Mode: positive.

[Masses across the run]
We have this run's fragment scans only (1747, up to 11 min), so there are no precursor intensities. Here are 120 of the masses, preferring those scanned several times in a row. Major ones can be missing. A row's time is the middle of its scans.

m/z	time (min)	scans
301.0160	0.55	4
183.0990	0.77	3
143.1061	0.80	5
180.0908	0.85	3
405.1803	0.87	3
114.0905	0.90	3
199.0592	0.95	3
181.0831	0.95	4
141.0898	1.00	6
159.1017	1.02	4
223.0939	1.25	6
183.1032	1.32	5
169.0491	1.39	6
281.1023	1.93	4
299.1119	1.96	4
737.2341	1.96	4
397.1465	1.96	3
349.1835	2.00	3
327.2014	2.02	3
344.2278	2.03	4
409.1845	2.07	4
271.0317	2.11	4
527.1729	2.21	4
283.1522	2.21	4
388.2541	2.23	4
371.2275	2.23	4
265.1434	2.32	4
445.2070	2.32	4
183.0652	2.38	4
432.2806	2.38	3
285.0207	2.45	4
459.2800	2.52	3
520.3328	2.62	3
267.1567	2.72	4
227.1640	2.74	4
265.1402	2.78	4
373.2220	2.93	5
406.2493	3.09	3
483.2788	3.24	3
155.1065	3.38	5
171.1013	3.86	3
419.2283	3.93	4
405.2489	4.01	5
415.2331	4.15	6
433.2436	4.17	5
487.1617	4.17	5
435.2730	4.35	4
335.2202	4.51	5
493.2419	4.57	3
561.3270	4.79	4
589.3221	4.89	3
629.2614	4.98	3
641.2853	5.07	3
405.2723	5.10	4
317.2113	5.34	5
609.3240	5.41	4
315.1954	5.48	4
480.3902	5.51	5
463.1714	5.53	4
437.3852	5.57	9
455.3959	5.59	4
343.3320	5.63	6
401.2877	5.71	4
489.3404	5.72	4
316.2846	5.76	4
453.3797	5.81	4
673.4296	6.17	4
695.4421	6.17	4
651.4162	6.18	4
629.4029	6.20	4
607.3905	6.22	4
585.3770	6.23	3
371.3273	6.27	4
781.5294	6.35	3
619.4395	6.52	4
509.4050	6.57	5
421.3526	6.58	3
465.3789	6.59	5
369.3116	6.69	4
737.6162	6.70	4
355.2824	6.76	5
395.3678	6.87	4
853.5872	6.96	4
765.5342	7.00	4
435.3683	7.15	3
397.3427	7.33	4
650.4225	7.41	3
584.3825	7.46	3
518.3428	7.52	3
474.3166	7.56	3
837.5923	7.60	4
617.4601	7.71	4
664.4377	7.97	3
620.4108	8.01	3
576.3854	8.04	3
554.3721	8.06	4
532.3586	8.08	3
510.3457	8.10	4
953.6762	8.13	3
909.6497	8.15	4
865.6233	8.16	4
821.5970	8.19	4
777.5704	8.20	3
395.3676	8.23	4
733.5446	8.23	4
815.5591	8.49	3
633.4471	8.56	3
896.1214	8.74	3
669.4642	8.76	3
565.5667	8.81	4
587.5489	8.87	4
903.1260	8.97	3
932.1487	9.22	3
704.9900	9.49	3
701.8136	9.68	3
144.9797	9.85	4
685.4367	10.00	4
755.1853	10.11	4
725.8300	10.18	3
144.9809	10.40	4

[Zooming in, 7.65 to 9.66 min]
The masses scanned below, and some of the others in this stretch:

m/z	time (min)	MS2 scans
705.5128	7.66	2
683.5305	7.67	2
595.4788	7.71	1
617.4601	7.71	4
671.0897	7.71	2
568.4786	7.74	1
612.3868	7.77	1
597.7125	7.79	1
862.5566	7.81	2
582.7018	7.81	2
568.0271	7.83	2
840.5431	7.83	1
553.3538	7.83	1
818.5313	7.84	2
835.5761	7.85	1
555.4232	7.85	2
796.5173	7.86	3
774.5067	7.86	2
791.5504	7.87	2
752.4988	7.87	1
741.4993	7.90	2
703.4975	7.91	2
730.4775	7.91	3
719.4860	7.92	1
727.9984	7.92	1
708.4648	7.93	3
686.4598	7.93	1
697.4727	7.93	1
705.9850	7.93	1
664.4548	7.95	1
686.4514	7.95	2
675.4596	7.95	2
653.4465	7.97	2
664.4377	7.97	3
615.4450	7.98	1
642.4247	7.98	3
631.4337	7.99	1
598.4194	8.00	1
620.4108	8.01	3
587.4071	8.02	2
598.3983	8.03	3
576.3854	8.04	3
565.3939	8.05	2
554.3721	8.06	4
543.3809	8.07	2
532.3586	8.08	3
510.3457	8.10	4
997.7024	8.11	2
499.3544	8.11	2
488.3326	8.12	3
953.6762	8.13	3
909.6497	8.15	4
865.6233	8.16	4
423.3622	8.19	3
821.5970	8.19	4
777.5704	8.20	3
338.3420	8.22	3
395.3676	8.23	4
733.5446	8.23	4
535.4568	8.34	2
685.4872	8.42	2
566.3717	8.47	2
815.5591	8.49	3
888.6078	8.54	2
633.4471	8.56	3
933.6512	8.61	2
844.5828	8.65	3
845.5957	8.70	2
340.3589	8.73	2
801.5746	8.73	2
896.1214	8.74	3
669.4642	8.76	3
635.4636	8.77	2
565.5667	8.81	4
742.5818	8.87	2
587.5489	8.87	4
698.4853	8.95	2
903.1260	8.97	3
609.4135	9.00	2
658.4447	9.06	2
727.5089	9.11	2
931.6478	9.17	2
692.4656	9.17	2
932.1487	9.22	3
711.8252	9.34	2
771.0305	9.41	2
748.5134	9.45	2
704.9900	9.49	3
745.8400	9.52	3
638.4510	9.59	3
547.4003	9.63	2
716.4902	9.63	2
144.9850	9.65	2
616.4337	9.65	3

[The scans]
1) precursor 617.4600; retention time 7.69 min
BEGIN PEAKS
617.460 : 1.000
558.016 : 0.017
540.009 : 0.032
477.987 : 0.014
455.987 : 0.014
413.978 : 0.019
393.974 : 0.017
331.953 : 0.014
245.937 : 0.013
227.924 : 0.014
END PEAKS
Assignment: Tentative composition C32H66NaO9+. Another ion of the same compound would help confirm this.

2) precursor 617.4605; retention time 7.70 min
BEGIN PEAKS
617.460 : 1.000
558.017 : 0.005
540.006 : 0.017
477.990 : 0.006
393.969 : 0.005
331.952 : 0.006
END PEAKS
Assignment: Tentative composition C32H66NaO9+. Another ion of the same compound would help confirm this.

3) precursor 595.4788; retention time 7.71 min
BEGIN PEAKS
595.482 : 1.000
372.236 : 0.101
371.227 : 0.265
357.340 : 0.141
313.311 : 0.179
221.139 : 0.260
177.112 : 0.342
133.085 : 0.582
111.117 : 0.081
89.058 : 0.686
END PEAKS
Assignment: Small ions: 133.085 C6H13O3+, 111.117 C8H15+. Possible markers: 133.085 (polyethylene glycol unit).

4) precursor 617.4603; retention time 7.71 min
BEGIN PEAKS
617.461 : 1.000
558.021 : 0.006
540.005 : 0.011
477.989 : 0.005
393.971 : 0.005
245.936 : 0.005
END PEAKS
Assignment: Tentative composition C32H66NaO9+. Another ion of the same compound would help confirm this.

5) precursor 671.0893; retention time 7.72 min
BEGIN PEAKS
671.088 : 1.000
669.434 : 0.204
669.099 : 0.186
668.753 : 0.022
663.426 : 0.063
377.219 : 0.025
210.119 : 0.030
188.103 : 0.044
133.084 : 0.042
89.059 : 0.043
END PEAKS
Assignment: Small ions: 89.059 C4H9O2+. Possible markers: 89.059 (polyethylene glycol unit).

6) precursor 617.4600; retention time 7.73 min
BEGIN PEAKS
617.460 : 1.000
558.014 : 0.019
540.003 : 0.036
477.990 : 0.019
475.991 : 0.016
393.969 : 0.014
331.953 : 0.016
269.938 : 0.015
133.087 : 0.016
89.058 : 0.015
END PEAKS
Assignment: Tentative composition C32H66NaO9+. Another ion of the same compound would help confirm this.

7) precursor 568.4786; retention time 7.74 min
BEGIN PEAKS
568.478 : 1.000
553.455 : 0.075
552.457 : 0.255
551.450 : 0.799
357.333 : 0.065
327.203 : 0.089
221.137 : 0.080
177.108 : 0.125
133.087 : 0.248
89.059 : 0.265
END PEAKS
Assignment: Tentative composition C30H66NO8+. Another ion of the same compound would help confirm this.
Peak formulas, by exact mass:
- m/z 551.450 C30H63O8+ (NH3 lost)
- m/z 568.478 precursor

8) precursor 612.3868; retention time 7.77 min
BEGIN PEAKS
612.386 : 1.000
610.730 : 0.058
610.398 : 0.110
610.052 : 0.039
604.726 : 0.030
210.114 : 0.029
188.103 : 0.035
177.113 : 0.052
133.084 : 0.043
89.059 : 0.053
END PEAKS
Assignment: Small ions: 89.059 C4H9O2+. Possible markers: 89.059 (polyethylene glycol unit).

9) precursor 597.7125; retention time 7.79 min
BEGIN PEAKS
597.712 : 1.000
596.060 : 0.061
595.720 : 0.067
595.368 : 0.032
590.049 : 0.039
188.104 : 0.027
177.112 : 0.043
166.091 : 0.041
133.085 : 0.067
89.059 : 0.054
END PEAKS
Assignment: Small ions: 89.059 C4H9O2+. Possible markers: 89.059 (polyethylene glycol unit).

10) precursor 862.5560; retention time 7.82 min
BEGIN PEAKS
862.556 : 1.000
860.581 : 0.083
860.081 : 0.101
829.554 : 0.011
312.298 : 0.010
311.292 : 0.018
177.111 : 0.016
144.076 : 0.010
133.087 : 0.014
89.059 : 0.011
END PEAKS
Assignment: Small ions: 144.076 C5H10N3O2+, 89.059 C4H9O2+.

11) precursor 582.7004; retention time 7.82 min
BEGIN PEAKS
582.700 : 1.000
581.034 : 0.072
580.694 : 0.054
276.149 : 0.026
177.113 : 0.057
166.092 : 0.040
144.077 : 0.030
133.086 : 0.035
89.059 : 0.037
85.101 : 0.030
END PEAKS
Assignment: Small ions: 89.059 C4H9O2+, 85.101 C6H13+. Possible markers: 89.059 (polyethylene glycol unit).

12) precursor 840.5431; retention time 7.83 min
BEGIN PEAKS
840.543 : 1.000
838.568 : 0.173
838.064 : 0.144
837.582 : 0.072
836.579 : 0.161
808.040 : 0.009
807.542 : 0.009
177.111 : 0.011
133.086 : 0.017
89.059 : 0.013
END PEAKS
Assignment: Small ions: 133.086 C6H13O3+, 89.059 C4H9O2+.

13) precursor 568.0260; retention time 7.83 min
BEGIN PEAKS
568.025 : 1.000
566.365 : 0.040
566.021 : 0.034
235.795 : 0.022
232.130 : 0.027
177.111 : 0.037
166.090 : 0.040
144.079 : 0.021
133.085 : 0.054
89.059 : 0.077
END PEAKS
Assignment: Small ions: 89.059 C4H9O2+. Possible markers: 89.059 (polyethylene glycol unit).

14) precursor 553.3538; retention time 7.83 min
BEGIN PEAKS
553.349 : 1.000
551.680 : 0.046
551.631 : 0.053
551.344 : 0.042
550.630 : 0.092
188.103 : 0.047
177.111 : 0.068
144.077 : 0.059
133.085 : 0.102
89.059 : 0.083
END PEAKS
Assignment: Small ions: 89.059 C4H9O2+. Possible markers: 89.059 (polyethylene glycol unit).

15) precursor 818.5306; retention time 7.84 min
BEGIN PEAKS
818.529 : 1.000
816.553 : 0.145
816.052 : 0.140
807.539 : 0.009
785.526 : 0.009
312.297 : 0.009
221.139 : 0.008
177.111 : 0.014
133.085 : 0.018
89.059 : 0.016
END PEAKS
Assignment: Tentative composition C46H77NO9P+. This scan alone may not settle the call.

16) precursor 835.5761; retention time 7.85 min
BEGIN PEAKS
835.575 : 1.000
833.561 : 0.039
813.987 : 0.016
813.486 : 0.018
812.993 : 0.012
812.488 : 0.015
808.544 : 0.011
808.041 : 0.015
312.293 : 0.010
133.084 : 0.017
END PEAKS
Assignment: Tentative composition C42H84NaO14+. Another ion of the same compound would help confirm this.

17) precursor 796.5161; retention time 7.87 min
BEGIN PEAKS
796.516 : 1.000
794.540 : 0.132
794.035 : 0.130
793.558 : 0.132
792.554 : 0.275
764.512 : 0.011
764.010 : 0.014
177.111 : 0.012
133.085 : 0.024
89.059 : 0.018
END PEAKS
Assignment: Small ions: 133.085 C6H13O3+, 89.059 C4H9O2+.

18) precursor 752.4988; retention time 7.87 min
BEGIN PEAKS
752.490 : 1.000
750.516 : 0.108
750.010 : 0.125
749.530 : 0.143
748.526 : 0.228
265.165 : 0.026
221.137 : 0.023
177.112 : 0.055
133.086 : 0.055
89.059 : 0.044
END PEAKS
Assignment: Small ions: 133.086 C6H13O3+, 89.059 C4H9O2+. Possible markers: 133.086 (polyethylene glycol unit), 89.059 (polyethylene glycol unit).

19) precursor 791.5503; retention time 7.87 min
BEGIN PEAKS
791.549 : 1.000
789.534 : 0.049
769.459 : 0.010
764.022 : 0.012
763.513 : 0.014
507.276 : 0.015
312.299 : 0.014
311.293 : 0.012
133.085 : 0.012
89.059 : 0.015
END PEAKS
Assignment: Tentative composition C40H80NaO13+.

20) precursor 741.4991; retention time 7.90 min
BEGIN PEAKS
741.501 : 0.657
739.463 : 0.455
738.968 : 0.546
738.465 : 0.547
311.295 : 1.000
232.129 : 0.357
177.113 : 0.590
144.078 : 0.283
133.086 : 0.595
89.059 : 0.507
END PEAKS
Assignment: Small ions: 133.086 C6H13O3+, 89.059 C4H9O2+. Possible markers: 133.086 (polyethylene glycol unit), 89.059 (polyethylene glycol unit).

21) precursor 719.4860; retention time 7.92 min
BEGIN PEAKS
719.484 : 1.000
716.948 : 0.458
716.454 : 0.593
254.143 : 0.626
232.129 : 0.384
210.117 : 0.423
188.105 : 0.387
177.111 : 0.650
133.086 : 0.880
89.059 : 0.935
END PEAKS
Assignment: Small ions: 89.059 C4H9O2+. Possible markers: 89.059 (polyethylene glycol unit).

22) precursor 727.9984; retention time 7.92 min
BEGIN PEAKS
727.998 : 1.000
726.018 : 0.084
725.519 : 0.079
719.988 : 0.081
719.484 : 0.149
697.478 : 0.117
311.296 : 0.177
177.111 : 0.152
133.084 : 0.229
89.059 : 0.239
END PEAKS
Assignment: Small ions: 89.059 C4H9O2+. Possible markers: 89.059 (polyethylene glycol unit).

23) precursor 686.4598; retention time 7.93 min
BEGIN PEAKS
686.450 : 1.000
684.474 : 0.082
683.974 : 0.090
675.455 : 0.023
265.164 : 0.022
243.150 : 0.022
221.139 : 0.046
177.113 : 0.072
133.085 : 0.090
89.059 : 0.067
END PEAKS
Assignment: Small ions: 133.085 C6H13O3+, 89.059 C4H9O2+. Possible markers: 133.085 (polyethylene glycol unit), 89.059 (polyethylene glycol unit).

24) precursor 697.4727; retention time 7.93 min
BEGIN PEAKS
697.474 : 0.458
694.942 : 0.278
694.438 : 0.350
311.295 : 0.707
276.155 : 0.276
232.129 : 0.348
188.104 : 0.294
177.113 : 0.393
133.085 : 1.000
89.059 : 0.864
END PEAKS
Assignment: Small ions: 133.085 C6H13O3+, 89.059 C4H9O2+. Possible markers: 133.085 (polyethylene glycol unit), 89.059 (polyethylene glycol unit).

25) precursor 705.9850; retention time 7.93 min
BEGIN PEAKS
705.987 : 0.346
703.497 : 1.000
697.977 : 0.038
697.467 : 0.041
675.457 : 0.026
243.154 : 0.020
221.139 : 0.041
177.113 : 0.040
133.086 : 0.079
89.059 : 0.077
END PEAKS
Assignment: Small ions: 133.086 C6H13O3+, 89.059 C4H9O2+.

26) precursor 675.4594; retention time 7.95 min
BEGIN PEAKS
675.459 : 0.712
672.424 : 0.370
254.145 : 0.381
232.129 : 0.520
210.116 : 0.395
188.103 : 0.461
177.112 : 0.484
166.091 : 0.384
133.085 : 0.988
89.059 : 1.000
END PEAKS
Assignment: Small ions: 133.085 C6H13O3+, 89.059 C4H9O2+. Possible markers: 133.085 (polyethylene glycol unit), 89.059 (polyethylene glycol unit).

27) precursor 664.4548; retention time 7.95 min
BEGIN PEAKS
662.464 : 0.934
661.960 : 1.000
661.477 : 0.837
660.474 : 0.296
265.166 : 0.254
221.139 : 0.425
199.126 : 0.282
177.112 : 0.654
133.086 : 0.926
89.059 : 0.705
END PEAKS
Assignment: Small ions: 133.086 C6H13O3+, 89.059 C4H9O2+. Possible markers: 133.086 (polyethylene glycol unit), 89.059 (polyethylene glycol unit).

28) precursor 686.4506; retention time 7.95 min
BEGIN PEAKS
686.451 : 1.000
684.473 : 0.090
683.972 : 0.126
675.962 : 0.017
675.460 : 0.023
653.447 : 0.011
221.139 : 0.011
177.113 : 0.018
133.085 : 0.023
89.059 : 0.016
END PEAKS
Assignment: Small ions: 133.085 C6H13O3+, 89.059 C4H9O2+. Possible markers: 133.085 (polyethylene glycol unit).

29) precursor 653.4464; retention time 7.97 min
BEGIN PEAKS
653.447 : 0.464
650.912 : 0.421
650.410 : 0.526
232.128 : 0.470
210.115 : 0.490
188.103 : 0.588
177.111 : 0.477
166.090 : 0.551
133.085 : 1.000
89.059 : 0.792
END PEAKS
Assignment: Small ions: 89.059 C4H9O2+. Possible markers: 89.059 (polyethylene glycol unit).

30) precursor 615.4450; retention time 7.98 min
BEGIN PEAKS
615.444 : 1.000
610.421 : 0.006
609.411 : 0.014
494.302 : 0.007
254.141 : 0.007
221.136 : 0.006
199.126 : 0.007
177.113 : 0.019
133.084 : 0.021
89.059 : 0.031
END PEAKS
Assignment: Ion formula C32H64NaO9+; adduct and structure open. Another ion of the same compound would help confirm this.

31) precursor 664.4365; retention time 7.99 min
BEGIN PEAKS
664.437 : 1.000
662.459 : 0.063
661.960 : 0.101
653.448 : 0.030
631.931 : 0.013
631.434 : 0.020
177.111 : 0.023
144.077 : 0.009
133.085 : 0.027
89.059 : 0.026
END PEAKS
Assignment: Small ions: 133.085 C6H13O3+, 89.059 C4H9O2+. Possible markers: 133.085 (polyethylene glycol unit), 89.059 (polyethylene glycol unit).

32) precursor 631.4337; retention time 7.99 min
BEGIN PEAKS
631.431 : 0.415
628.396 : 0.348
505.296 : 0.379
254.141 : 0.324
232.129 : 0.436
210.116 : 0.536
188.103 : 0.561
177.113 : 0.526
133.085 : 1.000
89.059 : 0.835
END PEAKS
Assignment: Small ions: 89.059 C4H9O2+. Possible markers: 89.059 (polyethylene glycol unit).

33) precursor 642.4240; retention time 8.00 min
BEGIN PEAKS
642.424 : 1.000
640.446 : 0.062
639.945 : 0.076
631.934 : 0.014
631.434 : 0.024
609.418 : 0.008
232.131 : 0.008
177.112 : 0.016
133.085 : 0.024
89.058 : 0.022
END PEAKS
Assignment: Small ions: 133.085 C6H13O3+. Possible markers: 133.085 (polyethylene glycol unit).

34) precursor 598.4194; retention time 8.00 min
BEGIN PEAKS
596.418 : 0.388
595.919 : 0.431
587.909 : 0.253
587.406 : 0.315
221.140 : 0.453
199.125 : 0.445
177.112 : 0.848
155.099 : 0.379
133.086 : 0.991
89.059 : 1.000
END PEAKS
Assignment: Small ions: 133.086 C6H13O3+, 89.059 C4H9O2+. Possible markers: 133.086 (polyethylene glycol unit), 89.059 (polyethylene glycol unit).

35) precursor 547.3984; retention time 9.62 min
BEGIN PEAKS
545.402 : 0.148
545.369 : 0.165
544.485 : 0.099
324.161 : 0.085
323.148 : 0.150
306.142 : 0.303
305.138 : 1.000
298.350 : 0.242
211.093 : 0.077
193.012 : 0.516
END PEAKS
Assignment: Ion C33H55O6+, likely [M+H]+ of C33H54O6; structure open. Likely class: Benzene and substituted derivatives.
Peak formulas, by exact mass:
- m/z 193.012 C9H5O5+
- m/z 305.138 C17H21O5+
- m/z 323.148 C17H23O6+

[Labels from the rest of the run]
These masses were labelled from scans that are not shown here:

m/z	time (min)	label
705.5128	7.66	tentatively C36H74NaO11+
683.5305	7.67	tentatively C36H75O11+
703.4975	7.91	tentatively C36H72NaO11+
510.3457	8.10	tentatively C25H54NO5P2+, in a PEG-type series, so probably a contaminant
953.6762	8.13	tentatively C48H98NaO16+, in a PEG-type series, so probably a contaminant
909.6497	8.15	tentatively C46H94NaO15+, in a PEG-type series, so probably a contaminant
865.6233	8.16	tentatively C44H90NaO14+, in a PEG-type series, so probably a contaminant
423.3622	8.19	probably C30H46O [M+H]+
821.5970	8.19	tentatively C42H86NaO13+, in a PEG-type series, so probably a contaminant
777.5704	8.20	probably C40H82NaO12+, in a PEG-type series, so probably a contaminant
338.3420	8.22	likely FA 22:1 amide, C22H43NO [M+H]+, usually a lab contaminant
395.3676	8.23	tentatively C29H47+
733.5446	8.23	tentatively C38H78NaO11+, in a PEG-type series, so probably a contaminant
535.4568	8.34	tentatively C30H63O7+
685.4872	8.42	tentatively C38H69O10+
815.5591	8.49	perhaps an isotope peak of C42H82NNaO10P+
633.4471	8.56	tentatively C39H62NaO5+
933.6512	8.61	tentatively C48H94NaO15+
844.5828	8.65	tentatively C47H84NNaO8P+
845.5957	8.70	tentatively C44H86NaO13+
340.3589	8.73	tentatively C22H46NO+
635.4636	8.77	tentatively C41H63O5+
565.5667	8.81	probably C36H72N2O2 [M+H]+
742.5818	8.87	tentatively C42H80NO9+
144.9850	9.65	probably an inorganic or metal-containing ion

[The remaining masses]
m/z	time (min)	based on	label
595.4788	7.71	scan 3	no label
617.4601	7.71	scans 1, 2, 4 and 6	tentatively C32H66NaO9+
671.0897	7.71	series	likely an ethoxylated polymer, one of a series 44.026 Da apart in neutral mass
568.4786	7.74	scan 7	tentatively C30H66NO8+
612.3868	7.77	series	likely an ethoxylated polymer, one of a series 44.026 Da apart in neutral mass
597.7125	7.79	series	likely an ethoxylated polymer, one of a series 44.026 Da apart in neutral mass
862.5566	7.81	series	likely an ethoxylated polymer, one of a series 44.026 Da apart in neutral mass
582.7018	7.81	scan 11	no label
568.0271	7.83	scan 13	no label
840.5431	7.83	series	likely an ethoxylated polymer, one of a series 44.026 Da apart in neutral mass
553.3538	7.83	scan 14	no label
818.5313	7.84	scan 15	tentatively C46H77NO9P+, in a PEG-type series, so probably a contaminant
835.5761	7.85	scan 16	tentatively C42H84NaO14+
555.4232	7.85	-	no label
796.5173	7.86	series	likely an ethoxylated polymer, one of a series 44.026 Da apart in neutral mass
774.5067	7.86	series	likely an ethoxylated polymer, one of a series 44.026 Da apart in neutral mass
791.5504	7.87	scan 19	tentatively C40H80NaO13+
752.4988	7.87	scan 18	no label
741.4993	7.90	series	likely an ethoxylated polymer, one of a series 44.026 Da apart in neutral mass
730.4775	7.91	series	likely an ethoxylated polymer, one of a series 44.026 Da apart in neutral mass
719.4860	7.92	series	likely an ethoxylated polymer, one of a series 44.026 Da apart in neutral mass
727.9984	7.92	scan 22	no label
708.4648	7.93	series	likely an ethoxylated polymer, one of a series 44.026 Da apart in neutral mass
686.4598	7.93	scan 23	no label
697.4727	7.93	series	likely an ethoxylated polymer, one of a series 44.026 Da apart in neutral mass
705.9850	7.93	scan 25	no label
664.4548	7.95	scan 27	no label
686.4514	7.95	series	likely an ethoxylated polymer, one of a series 44.026 Da apart in neutral mass
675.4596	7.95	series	likely an ethoxylated polymer, one of a series 44.026 Da apart in neutral mass
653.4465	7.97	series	likely an ethoxylated polymer, one of a series 44.026 Da apart in neutral mass
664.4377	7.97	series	likely an ethoxylated polymer, one of a series 44.026 Da apart in neutral mass
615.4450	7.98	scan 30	probably C32H64NaO9+
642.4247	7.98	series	likely an ethoxylated polymer, one of a series 44.026 Da apart in neutral mass
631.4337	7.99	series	likely an ethoxylated polymer, one of a series 44.026 Da apart in neutral mass
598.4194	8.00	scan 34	no label
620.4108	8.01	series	likely an ethoxylated polymer, one of a series 44.026 Da apart in neutral mass
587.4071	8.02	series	likely an ethoxylated polymer, one of a series 44.026 Da apart in neutral mass
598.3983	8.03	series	likely an ethoxylated polymer, one of a series 44.026 Da apart in neutral mass
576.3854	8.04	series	likely an ethoxylated polymer, one of a series 44.026 Da apart in neutral mass
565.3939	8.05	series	likely an ethoxylated polymer, one of a series 44.026 Da apart in neutral mass
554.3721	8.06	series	likely an ethoxylated polymer, one of a series 44.026 Da apart in neutral mass
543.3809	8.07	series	likely an ethoxylated polymer, one of a series 44.026 Da apart in neutral mass
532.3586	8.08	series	likely an ethoxylated polymer, one of a series 44.026 Da apart in neutral mass
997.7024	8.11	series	likely an ethoxylated polymer, one of a series 44.026 Da apart in neutral mass
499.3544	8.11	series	likely an ethoxylated polymer, one of a series 44.026 Da apart in neutral mass
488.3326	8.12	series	likely an ethoxylated polymer, one of a series 44.026 Da apart in neutral mass
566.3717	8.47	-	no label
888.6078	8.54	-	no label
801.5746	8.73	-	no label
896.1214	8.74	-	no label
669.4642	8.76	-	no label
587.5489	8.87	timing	probably [M+Na]+ of the molecule that gives 565.5667 (C36H72N2O2)
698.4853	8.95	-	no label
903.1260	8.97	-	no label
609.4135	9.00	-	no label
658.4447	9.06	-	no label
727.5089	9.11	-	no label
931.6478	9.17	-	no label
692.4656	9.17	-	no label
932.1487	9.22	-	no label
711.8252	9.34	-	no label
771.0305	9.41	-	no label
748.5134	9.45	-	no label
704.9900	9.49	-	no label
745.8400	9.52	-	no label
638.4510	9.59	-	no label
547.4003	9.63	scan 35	probably C33H54O6 [M+H]+
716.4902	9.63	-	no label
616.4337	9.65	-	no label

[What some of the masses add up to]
- At 8.81 min, 2 masses probably come from one molecule, C36H72N2O2: 565.5667 [M+H]+ and 587.5489 [M+Na]+.